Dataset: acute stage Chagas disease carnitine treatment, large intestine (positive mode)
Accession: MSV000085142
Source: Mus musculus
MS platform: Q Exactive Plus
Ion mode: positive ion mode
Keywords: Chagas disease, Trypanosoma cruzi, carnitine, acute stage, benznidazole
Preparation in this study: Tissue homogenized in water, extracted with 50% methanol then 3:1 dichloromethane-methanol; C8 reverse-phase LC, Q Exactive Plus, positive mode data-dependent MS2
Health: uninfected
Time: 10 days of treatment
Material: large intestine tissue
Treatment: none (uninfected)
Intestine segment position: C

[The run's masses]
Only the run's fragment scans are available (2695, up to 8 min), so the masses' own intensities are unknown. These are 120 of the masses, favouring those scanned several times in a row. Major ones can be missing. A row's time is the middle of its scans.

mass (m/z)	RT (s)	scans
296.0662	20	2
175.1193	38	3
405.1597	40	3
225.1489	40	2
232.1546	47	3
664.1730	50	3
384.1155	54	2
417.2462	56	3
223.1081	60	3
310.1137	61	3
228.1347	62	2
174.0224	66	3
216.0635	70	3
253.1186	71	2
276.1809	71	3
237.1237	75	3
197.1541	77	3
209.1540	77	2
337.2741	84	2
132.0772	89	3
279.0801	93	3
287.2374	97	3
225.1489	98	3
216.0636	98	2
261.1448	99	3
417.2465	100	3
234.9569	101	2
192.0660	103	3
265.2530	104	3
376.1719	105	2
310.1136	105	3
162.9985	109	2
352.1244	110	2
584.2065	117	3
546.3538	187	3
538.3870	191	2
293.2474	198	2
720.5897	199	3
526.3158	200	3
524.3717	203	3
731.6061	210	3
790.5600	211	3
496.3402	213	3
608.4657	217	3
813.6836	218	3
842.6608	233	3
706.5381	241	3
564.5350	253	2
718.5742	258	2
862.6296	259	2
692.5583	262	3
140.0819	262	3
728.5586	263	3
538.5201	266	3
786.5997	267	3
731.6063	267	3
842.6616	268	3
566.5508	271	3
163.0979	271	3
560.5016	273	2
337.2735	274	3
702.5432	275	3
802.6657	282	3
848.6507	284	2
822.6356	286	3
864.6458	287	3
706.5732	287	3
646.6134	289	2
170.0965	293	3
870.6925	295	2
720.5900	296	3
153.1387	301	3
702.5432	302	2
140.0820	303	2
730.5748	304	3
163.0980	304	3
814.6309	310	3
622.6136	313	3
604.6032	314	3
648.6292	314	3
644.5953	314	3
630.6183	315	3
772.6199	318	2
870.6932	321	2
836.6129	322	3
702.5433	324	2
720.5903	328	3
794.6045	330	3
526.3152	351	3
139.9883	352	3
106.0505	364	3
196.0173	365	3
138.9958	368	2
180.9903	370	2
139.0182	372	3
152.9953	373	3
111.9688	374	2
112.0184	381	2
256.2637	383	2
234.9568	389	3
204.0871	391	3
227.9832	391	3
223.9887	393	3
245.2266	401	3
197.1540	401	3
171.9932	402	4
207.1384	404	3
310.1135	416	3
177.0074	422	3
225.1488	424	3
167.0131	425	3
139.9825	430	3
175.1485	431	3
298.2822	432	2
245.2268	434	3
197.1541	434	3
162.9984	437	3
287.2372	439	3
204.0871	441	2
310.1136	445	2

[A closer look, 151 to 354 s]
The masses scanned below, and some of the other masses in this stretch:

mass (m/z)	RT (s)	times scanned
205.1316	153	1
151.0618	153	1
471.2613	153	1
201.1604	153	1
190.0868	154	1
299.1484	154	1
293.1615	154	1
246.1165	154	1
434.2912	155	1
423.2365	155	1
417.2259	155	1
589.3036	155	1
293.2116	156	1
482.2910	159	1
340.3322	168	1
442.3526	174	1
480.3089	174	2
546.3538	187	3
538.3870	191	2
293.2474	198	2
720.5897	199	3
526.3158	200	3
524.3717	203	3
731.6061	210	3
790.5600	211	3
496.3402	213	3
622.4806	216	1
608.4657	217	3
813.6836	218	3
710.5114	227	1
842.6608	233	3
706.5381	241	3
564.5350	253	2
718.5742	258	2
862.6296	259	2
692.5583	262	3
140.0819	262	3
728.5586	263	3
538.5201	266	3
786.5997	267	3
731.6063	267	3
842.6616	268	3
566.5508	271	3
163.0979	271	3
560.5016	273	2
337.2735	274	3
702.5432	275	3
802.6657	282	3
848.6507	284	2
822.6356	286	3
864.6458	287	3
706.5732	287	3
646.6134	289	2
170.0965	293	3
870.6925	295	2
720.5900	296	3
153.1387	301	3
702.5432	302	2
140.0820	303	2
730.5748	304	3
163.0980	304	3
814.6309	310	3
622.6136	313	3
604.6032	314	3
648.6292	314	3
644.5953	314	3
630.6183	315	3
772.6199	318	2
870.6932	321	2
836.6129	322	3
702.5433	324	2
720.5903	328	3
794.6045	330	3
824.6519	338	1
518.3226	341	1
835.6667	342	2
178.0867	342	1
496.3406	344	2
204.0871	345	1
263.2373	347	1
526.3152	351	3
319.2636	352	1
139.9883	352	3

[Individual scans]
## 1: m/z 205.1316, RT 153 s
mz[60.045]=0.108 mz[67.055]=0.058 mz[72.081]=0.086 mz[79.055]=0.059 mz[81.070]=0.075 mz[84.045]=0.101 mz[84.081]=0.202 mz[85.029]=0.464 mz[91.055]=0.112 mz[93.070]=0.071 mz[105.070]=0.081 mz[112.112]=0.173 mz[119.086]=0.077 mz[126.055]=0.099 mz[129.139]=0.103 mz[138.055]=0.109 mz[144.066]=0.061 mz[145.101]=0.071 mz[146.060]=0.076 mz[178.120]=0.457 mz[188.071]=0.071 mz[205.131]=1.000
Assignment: Composition C10H18N2NaO+; not identified further. A better scan would help confirm this.
Peak formulas, by exact mass: 205.131: precursor | 178.120: C9H17NNaO+ | 129.139: C7H17N2+ | 119.086: C9H11+ | 112.112: C7H14N+ | 105.070: C8H9+ | 93.070: C7H9+ | 91.055: C7H7+ | 84.081: C5H10N+ | 84.045: C4H6NO+ | 81.070: C6H9+ | 79.055: C6H7+ | 72.081: C4H10N+ | 67.055: C5H7+ | 60.045: C2H6NO+

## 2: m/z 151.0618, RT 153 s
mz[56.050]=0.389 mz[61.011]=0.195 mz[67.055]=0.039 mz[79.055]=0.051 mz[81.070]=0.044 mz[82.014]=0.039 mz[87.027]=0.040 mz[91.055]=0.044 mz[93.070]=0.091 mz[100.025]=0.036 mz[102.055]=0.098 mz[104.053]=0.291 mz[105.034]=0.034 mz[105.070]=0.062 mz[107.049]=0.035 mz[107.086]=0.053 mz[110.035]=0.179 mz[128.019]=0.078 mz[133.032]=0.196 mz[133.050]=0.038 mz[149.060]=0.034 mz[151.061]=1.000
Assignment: Composition C6H7N4O+; not identified further.

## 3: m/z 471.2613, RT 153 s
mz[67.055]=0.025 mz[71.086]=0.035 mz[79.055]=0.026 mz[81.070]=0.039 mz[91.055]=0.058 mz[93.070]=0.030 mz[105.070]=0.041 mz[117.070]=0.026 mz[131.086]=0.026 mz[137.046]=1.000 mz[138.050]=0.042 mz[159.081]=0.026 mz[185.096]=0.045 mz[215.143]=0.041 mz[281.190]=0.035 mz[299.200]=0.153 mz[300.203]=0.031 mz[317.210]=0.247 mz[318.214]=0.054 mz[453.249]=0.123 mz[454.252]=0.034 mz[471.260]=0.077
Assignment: By mass alone: 91.055 C7H7+. Ranked ion formulas (unconfirmed): C25H35N4O5+, score 0.16.

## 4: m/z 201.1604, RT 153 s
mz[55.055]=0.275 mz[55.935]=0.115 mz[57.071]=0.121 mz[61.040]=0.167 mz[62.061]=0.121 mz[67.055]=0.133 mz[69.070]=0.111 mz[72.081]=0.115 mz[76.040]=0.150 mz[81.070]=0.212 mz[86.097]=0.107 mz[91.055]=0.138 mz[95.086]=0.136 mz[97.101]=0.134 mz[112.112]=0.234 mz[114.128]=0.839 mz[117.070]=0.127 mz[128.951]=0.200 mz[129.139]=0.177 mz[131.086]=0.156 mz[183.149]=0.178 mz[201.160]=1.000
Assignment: Ion formula probably C10H21N2O2+. This spectrum alone may not be enough to confirm it.
Peak formulas, by exact mass: 201.160: precursor | 183.149: C10H19N2O+ | 129.139: C7H17N2+ | 114.128: C7H16N+ | 112.112: C7H14N+ | 97.101: C7H13+ | 95.086: C7H11+ | 91.055: C7H7+ | 86.097: C5H12N+ | 81.070: C6H9+ | 76.040: C2H6NO2+ | 72.081: C4H10N+ | 69.070: C5H9+ | 67.055: C5H7+ | 62.061: C2H8NO+ | 57.071: C4H9+ | 55.055: C4H7+

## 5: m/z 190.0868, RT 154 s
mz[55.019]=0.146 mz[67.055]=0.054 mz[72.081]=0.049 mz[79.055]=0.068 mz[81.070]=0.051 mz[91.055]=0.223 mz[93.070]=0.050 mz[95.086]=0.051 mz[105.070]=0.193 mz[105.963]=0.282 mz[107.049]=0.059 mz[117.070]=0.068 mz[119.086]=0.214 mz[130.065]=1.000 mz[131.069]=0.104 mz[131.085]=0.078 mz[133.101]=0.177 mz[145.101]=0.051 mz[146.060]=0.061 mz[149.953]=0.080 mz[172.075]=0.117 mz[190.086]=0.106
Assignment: [M+H]+ of C11H11NO2, probably Indole-3-propionic acid, O=C(O)CCc1c[nH]c2ccccc12.
Candidates for C11H11NO2 [M+H]+, with the chance of each: Indole-3-propionic acid, O=C(O)CCc1c[nH]c2ccccc12 (0.81) | something else (0.19)
Peak formulas, by exact mass: 190.086: precursor | 172.075: C11H10NO+ | 146.060: C9H8NO+ | 131.085: C10H11+ | 130.065: C9H8N+ indolylmethyl (quinolinium) | 119.086: C9H11+ | 117.070: C9H9+ | 107.049: C7H7O+ | 105.070: C8H9+ | 93.070: C7H9+ | 91.055: C7H7+ | 81.070: C6H9+ | 79.055: C6H7+ | 67.055: C5H7+ | 55.019: C3H3O+

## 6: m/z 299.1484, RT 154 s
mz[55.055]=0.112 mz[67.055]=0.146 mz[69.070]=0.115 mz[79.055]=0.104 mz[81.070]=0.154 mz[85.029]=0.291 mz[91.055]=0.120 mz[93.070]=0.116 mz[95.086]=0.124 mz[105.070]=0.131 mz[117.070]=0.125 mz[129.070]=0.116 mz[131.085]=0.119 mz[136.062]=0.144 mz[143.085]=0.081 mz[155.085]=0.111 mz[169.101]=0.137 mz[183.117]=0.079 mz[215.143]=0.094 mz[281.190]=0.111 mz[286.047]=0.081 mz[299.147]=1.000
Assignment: By mass alone: 131.085 C10H11+, 129.070 C10H9+, 117.070 C9H9+, 105.070 C8H9+, 95.086 C7H11+, 93.070 C7H9+, 91.055 C7H7+, 85.029 C4H5O2+, 81.070 C6H9+, 79.055 C6H7+, 69.070 C5H9+, 67.055 C5H7+, 55.055 C4H7+. Often a marker: 91.055 (benzyl or tropylium); isomers are possible.

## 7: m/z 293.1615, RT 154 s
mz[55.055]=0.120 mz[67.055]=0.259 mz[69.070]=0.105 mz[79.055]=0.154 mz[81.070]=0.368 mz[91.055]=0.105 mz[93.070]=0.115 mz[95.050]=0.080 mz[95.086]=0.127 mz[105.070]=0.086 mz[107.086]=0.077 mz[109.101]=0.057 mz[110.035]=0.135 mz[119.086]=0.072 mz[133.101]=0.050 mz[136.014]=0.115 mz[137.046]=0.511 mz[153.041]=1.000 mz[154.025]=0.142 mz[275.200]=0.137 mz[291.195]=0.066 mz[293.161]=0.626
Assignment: By mass alone: 133.101 C10H13+, 119.086 C9H11+, 110.035 C4H4N3O+, 109.101 C8H13+, 107.086 C8H11+, 105.070 C8H9+, 95.086 C7H11+, 95.050 C6H7O+, 93.070 C7H9+, 91.055 C7H7+, 81.070 C6H9+, 79.055 C6H7+, 69.070 C5H9+, 67.055 C5H7+, 55.055 C4H7+. Ranked ion formulas (unconfirmed): C14H21N4O3+, score 0.32.

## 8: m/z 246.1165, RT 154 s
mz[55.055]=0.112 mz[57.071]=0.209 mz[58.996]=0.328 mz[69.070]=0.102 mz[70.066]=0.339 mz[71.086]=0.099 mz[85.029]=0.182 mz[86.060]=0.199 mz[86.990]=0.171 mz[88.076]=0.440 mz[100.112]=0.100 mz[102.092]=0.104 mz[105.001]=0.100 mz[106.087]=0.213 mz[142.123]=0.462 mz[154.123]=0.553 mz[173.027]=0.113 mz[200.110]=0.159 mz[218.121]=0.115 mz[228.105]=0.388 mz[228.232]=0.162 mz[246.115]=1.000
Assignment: Composition C11H20NO3S+; not identified further. Likely class: Carboxylic acids and derivatives.
Candidates for C11H21NO4S [M+H-H2O]+, with the chance of each: CCCCCCC(O)C(=O)NC(CS)C(=O)O (in silico) (0.08) | CCCCCC(O)CC(=O)NC(CS)C(=O)O (in silico) (0.03) | something else (0.89)
Peak formulas, by exact mass: 246.115: precursor | 228.105: C11H18NO2S+ | 218.121: C10H20NO2S+ | 200.110: C10H18NOS+ | 173.027: C7H9O3S+ | 154.123: C9H16NO+ | 142.123: C8H16NO+ | 106.087: C4H12NO2+ | 105.001: C3H5O2S+ | 102.092: C5H12NO+ | 100.112: C6H14N+ | 88.076: C4H10NO+ | 86.990: C3H3OS+ | 86.060: C4H8NO+ | 85.029: C4H5O2+ | 71.086: C5H11+ | 70.066: C4H8N+ | 69.070: C5H9+ | 58.996: C2H3S+ | 57.071: C4H9+ | 55.055: C4H7+

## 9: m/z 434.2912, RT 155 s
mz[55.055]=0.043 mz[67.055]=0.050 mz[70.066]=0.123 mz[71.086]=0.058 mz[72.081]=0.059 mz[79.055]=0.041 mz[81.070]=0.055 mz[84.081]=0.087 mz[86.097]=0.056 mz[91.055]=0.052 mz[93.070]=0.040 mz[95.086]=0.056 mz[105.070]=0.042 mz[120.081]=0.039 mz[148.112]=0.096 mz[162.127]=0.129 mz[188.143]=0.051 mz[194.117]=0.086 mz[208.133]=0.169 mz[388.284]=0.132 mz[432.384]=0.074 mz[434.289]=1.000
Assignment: Ranked ion formulas (unconfirmed): C25H40NO5+, score 0.88. If C25H40NO5+: assigned ions: 388.284 C24H38NO3+, 208.133 C12H18NO2+, 194.117 C11H16NO2+, 188.143 C13H18N+, 162.127 C11H16N+, 148.112 C10H14N+, 120.081 C8H10N+, 105.070 C8H9+, 95.086 C7H11+, 93.070 C7H9+, 91.055 C7H7+, 86.097 C5H12N+, 84.081 C5H10N+, 81.070 C6H9+, 79.055 C6H7+, 72.081 C4H10N+, 71.086 C5H11+, 70.066 C4H8N+, 67.055 C5H7+, 55.055 C4H7+.

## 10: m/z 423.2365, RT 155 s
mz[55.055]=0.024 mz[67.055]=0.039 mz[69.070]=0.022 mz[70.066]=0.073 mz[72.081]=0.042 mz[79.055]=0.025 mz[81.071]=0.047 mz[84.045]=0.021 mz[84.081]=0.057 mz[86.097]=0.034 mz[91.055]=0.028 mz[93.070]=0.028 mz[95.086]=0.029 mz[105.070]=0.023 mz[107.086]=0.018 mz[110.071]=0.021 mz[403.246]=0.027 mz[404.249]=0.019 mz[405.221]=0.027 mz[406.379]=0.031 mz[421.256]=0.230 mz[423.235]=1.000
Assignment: By mass alone: 110.071 C5H8N3+, 107.086 C8H11+, 105.070 C8H9+, 95.086 C7H11+, 93.070 C7H9+, 91.055 C7H7+, 86.097 C5H12N+, 84.081 C5H10N+, 84.045 C4H6NO+, 81.071 C6H9+, 79.055 C6H7+, 72.081 C4H10N+, 70.066 C4H8N+, 69.070 C5H9+, 67.055 C5H7+, 55.055 C4H7+. Often a marker: 84.081 (lysine or pipecolate immonium), 70.066 (proline immonium); isomers are possible.

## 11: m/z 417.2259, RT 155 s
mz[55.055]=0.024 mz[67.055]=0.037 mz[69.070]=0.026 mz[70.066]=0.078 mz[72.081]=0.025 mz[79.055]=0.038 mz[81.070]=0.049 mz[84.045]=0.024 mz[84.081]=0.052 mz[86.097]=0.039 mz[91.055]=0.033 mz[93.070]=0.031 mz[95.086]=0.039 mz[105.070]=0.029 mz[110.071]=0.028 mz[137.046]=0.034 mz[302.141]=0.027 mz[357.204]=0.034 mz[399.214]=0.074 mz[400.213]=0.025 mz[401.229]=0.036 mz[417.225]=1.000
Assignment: Precursor loses C2H4O2 to 357.204. By mass alone: 137.046 C5H5N4O+, 110.071 C5H8N3+, 105.070 C8H9+, 95.086 C7H11+, 93.070 C7H9+, 91.055 C7H7+, 86.097 C5H12N+, 84.081 C5H10N+, 84.045 C4H6NO+, 81.070 C6H9+, 79.055 C6H7+, 72.081 C4H10N+, 70.066 C4H8N+, 69.070 C5H9+, 67.055 C5H7+, 55.055 C4H7+. Often a marker: 110.071 (histidine immonium), 91.055 (benzyl or tropylium), 86.097 (leucine or isoleucine immonium); isomers are possible. Ranked ion formulas (unconfirmed): C20H29N6O4+, score 0.08.

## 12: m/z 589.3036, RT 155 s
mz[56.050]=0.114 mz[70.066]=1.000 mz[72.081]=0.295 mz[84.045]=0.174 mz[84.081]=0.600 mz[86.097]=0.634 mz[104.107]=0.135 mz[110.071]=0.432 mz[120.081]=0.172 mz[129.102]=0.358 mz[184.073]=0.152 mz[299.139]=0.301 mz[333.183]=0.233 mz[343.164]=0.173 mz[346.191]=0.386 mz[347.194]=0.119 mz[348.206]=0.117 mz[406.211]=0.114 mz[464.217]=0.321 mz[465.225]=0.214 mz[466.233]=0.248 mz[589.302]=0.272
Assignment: Likely formula C33H40N4O6 ([M+H]+, ion C33H41N4O6+). Likely class: Tetrapyrroles and derivatives. A better scan would help confirm this.
Peak formulas, by exact mass: 589.302: precursor | 466.233: C26H32N3O5+ | 464.217: C26H30N3O5+ | 406.211: C21H30N2O6+• | 348.206: C19H28N2O4+• | 346.191: C22H24N3O+ | 333.183: C18H25N2O4+ | 299.139: C17H19N2O3+ | 129.102: C6H13N2O+ | 120.081: C8H10N+ | 110.071: C5H8N3+ | 104.107: C5H14NO+ | 86.097: C5H12N+ | 84.081: C5H10N+ | 84.045: C4H6NO+ | 72.081: C4H10N+ | 70.066: C4H8N+ | 56.050: C3H6N+

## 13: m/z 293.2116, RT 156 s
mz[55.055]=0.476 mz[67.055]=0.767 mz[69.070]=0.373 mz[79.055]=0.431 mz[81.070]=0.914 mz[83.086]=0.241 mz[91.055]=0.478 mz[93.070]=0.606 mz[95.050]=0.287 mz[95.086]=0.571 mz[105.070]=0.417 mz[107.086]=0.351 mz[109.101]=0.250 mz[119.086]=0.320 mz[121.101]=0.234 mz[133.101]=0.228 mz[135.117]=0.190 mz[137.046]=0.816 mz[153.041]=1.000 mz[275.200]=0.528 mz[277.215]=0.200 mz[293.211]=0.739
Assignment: Composition C18H29O3+; not identified further.
Peak formulas, by exact mass: 293.211: precursor | 135.117: C10H15+ | 133.101: C10H13+ | 121.101: C9H13+ | 119.086: C9H11+ | 109.101: C8H13+ | 107.086: C8H11+ | 105.070: C8H9+ | 95.086: C7H11+ | 95.050: C6H7O+ | 93.070: C7H9+ | 91.055: C7H7+ | 83.086: C6H11+ | 81.070: C6H9+ | 79.055: C6H7+ | 69.070: C5H9+ | 67.055: C5H7+ | 55.055: C4H7+

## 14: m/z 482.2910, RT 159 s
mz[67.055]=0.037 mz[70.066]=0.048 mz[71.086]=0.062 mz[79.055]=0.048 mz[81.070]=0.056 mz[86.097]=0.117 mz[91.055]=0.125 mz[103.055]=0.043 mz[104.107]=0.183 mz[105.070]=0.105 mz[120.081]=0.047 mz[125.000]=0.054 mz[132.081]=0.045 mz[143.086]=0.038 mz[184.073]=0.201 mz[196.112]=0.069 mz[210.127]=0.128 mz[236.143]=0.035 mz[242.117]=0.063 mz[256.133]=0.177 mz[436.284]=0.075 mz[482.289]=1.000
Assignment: Precursor ion composition C29H40NO5+; no structure assigned.
Peak formulas, by exact mass: 482.289: precursor | 436.284: C28H38NO3+ | 256.133: C16H18NO2+ | 242.117: C15H16NO2+ | 236.143: C17H18N+ | 210.127: C15H16N+ | 196.112: C14H14N+ | 143.086: C11H11+ | 132.081: C9H10N+ | 120.081: C8H10N+ | 105.070: C8H9+ | 104.107: C5H14NO+ | 103.055: C8H7+ | 91.055: C7H7+ | 86.097: C5H12N+ | 81.070: C6H9+ | 79.055: C6H7+ | 71.086: C5H11+ | 70.066: C4H8N+ | 67.055: C5H7+

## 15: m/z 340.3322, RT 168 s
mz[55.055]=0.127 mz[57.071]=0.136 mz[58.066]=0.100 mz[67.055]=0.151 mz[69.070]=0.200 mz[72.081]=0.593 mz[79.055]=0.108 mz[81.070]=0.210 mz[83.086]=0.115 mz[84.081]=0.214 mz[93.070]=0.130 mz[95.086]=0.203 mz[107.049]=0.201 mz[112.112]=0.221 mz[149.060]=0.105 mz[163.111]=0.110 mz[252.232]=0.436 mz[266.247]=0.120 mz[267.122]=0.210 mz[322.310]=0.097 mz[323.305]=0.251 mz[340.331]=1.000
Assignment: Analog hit: FA 19:1 amide of spermidine | [M+H]+ | delta -84.0939 | -C6H12. Ion C20H42N3O+, neutral C20H41N3O. Treat the relationship as a lead only.
Peak formulas, by exact mass: 340.331: precursor | 323.305: C20H39N2O+ | 266.247: C17H32NO+ | 252.232: C16H30NO+ | 112.112: C7H14N+ | 95.086: C7H11+ | 93.070: C7H9+ | 84.081: C5H10N+ | 83.086: C6H11+ | 81.070: C6H9+ | 79.055: C6H7+ | 72.081: C4H10N+ | 69.070: C5H9+ | 67.055: C5H7+ | 58.066: C3H8N+ | 57.071: C4H9+ | 55.055: C4H7+

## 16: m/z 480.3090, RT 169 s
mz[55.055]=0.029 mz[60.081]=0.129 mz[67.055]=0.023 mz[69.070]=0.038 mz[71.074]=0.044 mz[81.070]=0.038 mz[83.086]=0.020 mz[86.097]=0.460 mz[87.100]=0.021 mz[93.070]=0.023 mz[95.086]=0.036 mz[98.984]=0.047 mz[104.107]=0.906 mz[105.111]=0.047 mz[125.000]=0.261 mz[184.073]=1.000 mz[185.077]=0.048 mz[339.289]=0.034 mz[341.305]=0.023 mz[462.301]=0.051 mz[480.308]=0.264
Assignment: Lipid: LPC 15:1 (C23H46NO7P, [M+H]+). The chain is known only by its carbons and double bonds.
Peak formulas, by exact mass: 480.308: precursor | 462.301: C23H45NO6P+ | 184.073: C5H15NO4P+ | 125.000: C2H6O4P+ | 104.107: C5H14NO+ | 98.984: H4O4P+ | 86.097: C5H12N+ | 60.081: C3H10N+

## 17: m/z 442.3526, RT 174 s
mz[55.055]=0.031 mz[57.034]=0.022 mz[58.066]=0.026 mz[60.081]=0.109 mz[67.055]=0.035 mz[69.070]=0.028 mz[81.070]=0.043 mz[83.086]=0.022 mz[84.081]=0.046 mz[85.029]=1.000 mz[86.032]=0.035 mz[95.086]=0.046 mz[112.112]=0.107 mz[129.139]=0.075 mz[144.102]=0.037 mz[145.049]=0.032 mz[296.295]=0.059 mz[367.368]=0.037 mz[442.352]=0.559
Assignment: CAR 18:1;O, C25H47NO5, [M+H]+; acylcarnitine by its class-specific fragments.
Peak formulas, by exact mass: 442.352: precursor | 296.295: C19H38NO+ | 112.112: C7H14N+ | 95.086: C7H11+ | 85.029: C4H5O2+ | 84.081: C5H10N+ | 81.070: C6H9+ | 60.081: C3H10N+

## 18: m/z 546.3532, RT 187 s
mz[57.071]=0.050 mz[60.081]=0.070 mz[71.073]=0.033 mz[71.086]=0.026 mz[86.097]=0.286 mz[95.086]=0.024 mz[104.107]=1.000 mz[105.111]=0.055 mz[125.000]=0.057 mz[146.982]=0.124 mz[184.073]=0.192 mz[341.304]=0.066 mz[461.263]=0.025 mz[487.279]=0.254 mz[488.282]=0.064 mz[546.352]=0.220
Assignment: Composition C26H54NNaO7P+; not identified further. Likely class: Glycerophospholipids.
Peak formulas, by exact mass: 546.352: precursor | 487.279: C23H45NaO7P+ | 146.982: C2H5NaO4P+ | 104.107: C5H14NO+ | 86.097: C5H12N+ | 60.081: C3H10N+ | 57.071: C4H9+

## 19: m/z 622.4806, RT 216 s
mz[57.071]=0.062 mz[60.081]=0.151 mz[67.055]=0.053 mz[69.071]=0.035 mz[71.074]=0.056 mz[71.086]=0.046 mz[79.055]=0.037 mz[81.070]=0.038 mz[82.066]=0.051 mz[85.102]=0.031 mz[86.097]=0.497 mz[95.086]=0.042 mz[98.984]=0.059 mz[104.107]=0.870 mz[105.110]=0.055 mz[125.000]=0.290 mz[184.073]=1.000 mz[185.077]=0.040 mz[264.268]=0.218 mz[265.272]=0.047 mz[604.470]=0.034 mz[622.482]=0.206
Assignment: Composition C33H69NO7P+; not identified further. Likely class: Glycerophospholipids.
Peak formulas, by exact mass: 622.482: precursor | 264.268: C18H34N+ | 184.073: C5H15NO4P+ | 125.000: C2H6O4P+ | 104.107: C5H14NO+ | 98.984: H4O4P+ | 95.086: C7H11+ | 86.097: C5H12N+ | 82.066: C5H8N+ | 71.086: C5H11+ | 67.055: C5H7+ | 60.081: C3H10N+ | 57.071: C4H9+

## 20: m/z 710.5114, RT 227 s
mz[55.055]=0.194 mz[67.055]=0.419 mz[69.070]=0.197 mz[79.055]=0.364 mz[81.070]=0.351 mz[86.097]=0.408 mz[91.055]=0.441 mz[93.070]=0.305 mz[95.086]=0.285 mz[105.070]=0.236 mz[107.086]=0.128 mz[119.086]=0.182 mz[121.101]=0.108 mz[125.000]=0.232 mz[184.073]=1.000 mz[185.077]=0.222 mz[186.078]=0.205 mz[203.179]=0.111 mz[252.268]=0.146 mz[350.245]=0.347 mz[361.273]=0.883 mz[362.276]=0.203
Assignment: Composition C40H73NO7P+; not identified further. Likely class: Glycerophospholipids.
Peak formulas, by exact mass: 361.273: C23H37O3+ | 350.245: C17H37NO4P+ | 252.268: C17H34N+ | 203.179: C15H23+ | 184.073: C5H15NO4P+ | 125.000: C2H6O4P+ | 121.101: C9H13+ | 119.086: C9H11+ | 107.086: C8H11+ | 105.070: C8H9+ | 95.086: C7H11+ | 93.070: C7H9+ | 91.055: C7H7+ | 86.097: C5H12N+ | 81.070: C6H9+ | 79.055: C6H7+ | 69.070: C5H9+ | 67.055: C5H7+ | 55.055: C4H7+

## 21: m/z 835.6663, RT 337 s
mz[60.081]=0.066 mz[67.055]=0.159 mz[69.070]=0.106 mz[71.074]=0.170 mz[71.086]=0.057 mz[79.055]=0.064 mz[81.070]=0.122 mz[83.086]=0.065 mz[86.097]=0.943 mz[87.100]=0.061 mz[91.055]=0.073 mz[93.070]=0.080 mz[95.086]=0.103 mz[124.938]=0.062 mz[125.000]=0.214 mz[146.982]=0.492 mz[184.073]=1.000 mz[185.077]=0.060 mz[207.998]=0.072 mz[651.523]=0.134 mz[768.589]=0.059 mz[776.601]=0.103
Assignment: Composition C47H93N2NaO6P+; not identified further. Likely class: Sphingolipids.
Peak formulas, by exact mass: 207.998: C3H8NNaO6P+ | 146.982: C2H5NaO4P+ | 95.086: C7H11+ | 93.070: C7H9+ | 91.055: C7H7+ | 86.097: C5H12N+ | 83.086: C6H11+ | 81.070: C6H9+ | 79.055: C6H7+ | 71.086: C5H11+ | 69.070: C5H9+ | 67.055: C5H7+ | 60.081: C3H10N+

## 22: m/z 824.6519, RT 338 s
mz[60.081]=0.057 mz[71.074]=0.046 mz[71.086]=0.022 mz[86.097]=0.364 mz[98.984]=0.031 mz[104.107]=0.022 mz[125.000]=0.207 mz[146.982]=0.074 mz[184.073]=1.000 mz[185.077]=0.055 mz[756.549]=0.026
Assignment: Likely formula C48H90NO7P ([M+H]+, ion C48H91NO7P+). Likely class: Glycerophospholipids.
Peak formulas, by exact mass: 184.073: C5H15NO4P+ | 125.000: C2H6O4P+ | 86.097: C5H12N+ | 60.081: C3H10N+

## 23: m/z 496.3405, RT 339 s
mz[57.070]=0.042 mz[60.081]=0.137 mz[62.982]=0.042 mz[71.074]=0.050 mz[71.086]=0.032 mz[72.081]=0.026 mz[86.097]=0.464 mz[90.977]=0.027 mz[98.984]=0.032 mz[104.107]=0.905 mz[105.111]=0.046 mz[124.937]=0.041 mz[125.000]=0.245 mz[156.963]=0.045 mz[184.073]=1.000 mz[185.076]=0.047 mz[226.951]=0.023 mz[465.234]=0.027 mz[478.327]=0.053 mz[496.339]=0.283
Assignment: lysophosphatidylcholine; LPC 16:0; C24H50NO7P; [M+H]+.
Peak formulas, by exact mass: 496.339: precursor | 184.073: C5H15NO4P+ | 125.000: C2H6O4P+ | 104.107: C5H14NO+ | 86.097: C5H12N+ | 60.081: C3H10N+ | 57.070: C4H9+

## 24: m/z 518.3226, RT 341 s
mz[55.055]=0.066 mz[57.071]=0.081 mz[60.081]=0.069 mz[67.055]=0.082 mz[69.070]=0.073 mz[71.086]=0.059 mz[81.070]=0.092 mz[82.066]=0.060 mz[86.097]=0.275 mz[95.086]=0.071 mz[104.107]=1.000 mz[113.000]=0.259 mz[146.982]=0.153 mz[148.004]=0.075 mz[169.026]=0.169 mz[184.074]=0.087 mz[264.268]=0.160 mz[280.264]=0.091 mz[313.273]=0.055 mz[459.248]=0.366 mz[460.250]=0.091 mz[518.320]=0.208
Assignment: Comes out with scan 23, and together they fit one molecule, C24H50NO7P, as [M+H]+ there and [M+Na]+ here. C24H50NO7P, [M+Na]+: LPC 16:0 or an isomer (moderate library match). (lysophosphatidylcholine).
Peak formulas, by exact mass: 518.320: precursor | 459.248: C21H41NaO7P+ | 146.982: C2H5NaO4P+ | 104.107: C5H14NO+ | 95.086: C7H11+ | 86.097: C5H12N+ | 81.070: C6H9+ | 71.086: C5H11+ | 69.070: C5H9+ | 67.055: C5H7+ | 60.081: C3H10N+ | 57.071: C4H9+

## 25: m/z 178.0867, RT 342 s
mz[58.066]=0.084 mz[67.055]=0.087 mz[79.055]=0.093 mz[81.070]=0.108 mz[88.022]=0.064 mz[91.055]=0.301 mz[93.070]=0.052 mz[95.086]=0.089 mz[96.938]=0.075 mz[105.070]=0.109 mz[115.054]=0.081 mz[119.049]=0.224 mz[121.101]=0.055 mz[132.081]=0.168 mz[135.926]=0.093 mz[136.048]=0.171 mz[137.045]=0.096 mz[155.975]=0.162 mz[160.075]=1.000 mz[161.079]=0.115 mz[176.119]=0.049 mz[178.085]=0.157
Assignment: Composition C10H12NO2+; not identified further.
Peak formulas, by exact mass: 178.085: precursor | 160.075: C10H10NO+ | 132.081: C9H10N+ | 119.049: C8H7O+ | 115.054: C9H7+ | 105.070: C8H9+ | 95.086: C7H11+ | 93.070: C7H9+ | 91.055: C7H7+ | 81.070: C6H9+ | 79.055: C6H7+ | 67.055: C5H7+ | 58.066: C3H8N+

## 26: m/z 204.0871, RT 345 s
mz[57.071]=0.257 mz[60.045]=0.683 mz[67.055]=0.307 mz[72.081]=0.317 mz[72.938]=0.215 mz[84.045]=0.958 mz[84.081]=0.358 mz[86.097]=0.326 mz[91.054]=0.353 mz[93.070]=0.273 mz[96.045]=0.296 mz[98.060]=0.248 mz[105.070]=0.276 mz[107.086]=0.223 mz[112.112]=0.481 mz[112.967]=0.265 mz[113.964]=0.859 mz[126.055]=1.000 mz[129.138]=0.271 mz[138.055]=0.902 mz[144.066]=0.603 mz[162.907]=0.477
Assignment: Composition C8H14NO5+; not identified further.
Peak formulas, by exact mass: 144.066: C6H10NO3+ | 138.055: C7H8NO2+ | 126.055: C6H8NO2+ | 98.060: C5H8NO+ | 96.045: C5H6NO+ | 93.070: C7H9+ | 91.054: C7H7+ | 86.097: C5H12N+ | 84.081: C5H10N+ | 84.045: C4H6NO+ | 72.081: C4H10N+ | 67.055: C5H7+ | 60.045: C2H6NO+ | 57.071: C4H9+

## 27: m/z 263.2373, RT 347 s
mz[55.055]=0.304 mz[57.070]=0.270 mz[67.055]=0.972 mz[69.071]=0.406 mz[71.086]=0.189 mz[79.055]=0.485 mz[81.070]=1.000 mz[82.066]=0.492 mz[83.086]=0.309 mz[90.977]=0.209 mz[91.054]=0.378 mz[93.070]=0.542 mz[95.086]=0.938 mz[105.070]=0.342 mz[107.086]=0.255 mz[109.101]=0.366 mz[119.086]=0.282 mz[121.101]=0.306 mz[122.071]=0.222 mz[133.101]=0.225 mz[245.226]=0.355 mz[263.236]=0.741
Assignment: [M+H-H2O]+ of FA 18:2, C18H32O2; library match, given at the level the spectrum supports. Compound class: fatty acid.
Peak formulas, by exact mass: 263.236: precursor | 133.101: C10H13+ | 121.101: C9H13+ | 119.086: C9H11+ | 109.101: C8H13+ | 107.086: C8H11+ | 105.070: C8H9+ | 95.086: C7H11+ | 93.070: C7H9+ | 91.054: C7H7+ | 83.086: C6H11+ | 81.070: C6H9+ | 79.055: C6H7+ | 71.086: C5H11+ | 69.071: C5H9+ | 67.055: C5H7+ | 57.070: C4H9+ | 55.055: C4H7+

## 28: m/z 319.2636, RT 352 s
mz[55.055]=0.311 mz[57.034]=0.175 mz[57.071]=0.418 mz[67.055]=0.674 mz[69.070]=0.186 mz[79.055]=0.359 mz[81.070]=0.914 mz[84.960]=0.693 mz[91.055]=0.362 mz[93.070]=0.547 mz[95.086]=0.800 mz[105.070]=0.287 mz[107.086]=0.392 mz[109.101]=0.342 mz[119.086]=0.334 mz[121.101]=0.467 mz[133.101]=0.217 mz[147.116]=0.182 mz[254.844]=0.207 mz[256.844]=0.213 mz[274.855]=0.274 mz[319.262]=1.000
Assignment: Composition C21H35O2+; not identified further.
Peak formulas, by exact mass: 319.262: precursor | 147.116: C11H15+ | 133.101: C10H13+ | 121.101: C9H13+ | 119.086: C9H11+ | 109.101: C8H13+ | 107.086: C8H11+ | 105.070: C8H9+ | 95.086: C7H11+ | 93.070: C7H9+ | 91.055: C7H7+ | 81.070: C6H9+ | 79.055: C6H7+ | 69.070: C5H9+ | 67.055: C5H7+ | 57.071: C4H9+ | 57.034: C3H5O+ | 55.055: C4H7+

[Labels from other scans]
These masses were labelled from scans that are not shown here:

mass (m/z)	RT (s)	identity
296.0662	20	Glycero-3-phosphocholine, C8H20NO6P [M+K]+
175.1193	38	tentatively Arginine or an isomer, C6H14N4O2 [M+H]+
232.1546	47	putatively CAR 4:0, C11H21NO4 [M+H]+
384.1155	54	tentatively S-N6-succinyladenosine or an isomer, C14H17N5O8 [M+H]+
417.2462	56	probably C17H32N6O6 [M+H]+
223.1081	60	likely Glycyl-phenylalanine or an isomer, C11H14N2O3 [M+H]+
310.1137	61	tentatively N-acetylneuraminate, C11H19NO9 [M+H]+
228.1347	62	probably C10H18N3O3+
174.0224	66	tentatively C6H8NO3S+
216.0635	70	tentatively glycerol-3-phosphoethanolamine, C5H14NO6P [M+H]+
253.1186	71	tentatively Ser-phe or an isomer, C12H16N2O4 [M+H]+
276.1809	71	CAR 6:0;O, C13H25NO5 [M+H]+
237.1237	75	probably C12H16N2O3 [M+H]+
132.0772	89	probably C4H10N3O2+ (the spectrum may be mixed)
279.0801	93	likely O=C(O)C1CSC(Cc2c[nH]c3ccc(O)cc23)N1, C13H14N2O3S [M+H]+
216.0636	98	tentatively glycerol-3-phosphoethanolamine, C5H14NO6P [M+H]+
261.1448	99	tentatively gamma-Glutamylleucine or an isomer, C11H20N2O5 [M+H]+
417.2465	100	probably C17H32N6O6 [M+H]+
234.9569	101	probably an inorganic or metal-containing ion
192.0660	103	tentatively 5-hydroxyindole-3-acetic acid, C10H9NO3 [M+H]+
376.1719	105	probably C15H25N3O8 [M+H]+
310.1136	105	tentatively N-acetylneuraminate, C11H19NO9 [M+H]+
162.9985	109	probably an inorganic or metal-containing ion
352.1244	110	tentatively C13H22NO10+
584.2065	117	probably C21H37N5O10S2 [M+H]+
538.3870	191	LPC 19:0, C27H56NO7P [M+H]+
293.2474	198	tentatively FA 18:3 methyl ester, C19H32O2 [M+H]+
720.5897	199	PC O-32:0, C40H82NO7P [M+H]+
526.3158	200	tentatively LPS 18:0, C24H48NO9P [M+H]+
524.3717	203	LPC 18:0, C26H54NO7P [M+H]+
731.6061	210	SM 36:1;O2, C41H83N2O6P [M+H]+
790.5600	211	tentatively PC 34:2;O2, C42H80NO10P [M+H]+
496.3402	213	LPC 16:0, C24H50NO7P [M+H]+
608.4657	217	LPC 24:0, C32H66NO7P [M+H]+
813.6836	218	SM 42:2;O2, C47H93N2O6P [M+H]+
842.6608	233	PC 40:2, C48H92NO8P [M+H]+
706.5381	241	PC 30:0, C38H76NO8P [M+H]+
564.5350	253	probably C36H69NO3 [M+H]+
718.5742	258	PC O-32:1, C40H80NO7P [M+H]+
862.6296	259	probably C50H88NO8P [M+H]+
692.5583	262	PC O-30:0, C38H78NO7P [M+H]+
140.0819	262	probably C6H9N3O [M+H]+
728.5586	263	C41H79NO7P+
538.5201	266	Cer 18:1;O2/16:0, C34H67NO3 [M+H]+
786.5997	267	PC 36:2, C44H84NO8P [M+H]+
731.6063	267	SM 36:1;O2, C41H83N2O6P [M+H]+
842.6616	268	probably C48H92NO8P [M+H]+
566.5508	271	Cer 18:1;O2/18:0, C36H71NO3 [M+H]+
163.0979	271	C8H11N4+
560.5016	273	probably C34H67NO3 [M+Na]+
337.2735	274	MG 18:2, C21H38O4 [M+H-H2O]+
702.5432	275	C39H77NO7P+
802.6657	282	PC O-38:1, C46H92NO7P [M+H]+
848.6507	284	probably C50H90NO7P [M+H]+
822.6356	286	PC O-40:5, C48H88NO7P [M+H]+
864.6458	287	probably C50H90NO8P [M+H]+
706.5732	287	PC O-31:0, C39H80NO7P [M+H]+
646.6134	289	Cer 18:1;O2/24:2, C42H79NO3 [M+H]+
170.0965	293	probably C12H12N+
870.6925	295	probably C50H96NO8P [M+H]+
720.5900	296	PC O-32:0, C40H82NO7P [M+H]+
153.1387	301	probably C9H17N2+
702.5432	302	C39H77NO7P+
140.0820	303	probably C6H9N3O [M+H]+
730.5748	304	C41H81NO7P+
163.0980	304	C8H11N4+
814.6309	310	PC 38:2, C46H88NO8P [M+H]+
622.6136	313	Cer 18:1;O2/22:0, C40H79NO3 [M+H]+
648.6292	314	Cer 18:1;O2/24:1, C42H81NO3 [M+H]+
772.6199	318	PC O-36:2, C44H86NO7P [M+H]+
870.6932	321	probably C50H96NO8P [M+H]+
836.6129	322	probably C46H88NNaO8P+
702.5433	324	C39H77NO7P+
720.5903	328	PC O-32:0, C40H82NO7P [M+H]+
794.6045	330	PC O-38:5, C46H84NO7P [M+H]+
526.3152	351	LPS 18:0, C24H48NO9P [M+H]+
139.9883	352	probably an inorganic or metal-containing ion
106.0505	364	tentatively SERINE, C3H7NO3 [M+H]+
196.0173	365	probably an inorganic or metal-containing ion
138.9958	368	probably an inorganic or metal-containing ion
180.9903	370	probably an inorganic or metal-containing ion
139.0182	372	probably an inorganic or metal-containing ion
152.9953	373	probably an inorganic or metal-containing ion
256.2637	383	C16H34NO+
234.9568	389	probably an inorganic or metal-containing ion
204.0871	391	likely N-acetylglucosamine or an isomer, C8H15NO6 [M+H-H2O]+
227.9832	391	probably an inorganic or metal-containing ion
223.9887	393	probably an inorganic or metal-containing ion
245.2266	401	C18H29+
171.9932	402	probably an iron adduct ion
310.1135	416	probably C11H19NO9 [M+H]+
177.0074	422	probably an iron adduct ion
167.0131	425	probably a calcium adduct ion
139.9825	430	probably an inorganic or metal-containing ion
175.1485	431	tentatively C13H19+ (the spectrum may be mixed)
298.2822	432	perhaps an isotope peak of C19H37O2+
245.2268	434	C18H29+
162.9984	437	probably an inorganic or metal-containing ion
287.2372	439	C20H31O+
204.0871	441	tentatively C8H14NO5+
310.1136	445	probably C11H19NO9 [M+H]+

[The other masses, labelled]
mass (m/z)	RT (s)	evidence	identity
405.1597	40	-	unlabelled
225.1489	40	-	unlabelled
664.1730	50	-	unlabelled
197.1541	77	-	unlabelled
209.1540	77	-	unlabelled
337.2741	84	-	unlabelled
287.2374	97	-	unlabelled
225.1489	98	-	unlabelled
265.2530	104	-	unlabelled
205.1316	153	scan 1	probably C10H18N2NaO+
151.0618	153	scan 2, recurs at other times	probably C6H7N4O+ (perhaps background, or a peak's tail)
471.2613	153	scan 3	unlabelled
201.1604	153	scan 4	tentatively C10H21N2O2+
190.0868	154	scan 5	likely Indole-3-propionic acid, C11H11NO2 [M+H]+
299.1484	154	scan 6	unlabelled
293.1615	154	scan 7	unlabelled
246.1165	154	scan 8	C11H20NO3S+
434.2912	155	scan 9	unlabelled
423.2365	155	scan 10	unlabelled
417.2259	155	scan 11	unlabelled
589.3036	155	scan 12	probably C33H40N4O6 [M+H]+
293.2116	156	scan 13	C18H29O3+
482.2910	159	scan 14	C29H40NO5+
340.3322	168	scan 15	probably C20H41N3O [M+H]+
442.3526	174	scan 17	CAR 18:1;O, C25H47NO5 [M+H]+
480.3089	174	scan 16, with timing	LPC 15:1, C23H46NO7P [M+H]+, though it may just be [M+K]+ of the molecule that gives 442.3526 (CAR 18:1;O)
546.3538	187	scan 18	C26H54NNaO7P+
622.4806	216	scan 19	C33H69NO7P+
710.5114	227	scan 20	C40H73NO7P+
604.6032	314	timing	probably [M+H-H2O]+ of the molecule that gives 622.6136 (Cer 18:1;O2/22:0)
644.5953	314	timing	probably [M+Na]+ of the molecule that gives 622.6136 (Cer 18:1;O2/22:0)
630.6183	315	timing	probably [M+H-H2O]+ of the molecule that gives 648.6292 (Cer 18:1;O2/24:1)
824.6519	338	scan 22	probably C48H90NO7P [M+H]+
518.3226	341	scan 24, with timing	probably [M+Na]+ of the molecule that gives 496.3406 (LPC 16:0)
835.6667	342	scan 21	C47H93N2NaO6P+
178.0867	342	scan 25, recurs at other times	C10H12NO2+ (perhaps background, or a peak's tail)
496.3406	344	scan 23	LPC 16:0, C24H50NO7P [M+H]+
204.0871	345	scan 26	C8H14NO5+
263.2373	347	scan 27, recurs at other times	putatively FA 18:2, C18H32O2 [M+H-H2O]+ (perhaps background, or a peak's tail)
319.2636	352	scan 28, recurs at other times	C21H35O2+ (perhaps background, or a peak's tail)
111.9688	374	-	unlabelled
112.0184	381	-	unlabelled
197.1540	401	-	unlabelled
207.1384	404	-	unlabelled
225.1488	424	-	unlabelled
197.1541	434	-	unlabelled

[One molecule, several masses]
- At 313 s, 3 masses probably come from one molecule, Cer 18:1;O2/22:0 (C40H79NO3): 622.6136 [M+H]+, 644.5953 [M+Na]+ and 604.6032 [M+H-H2O]+.
- At 314 s, 2 masses probably come from one molecule, Cer 18:1;O2/24:1 (C42H81NO3): 648.6292 [M+H]+ and 630.6183 [M+H-H2O]+.
- At 344 s, 2 masses probably come from one molecule, LPC 16:0 (C24H50NO7P): 496.3406 [M+H]+ and 518.3226 [M+Na]+.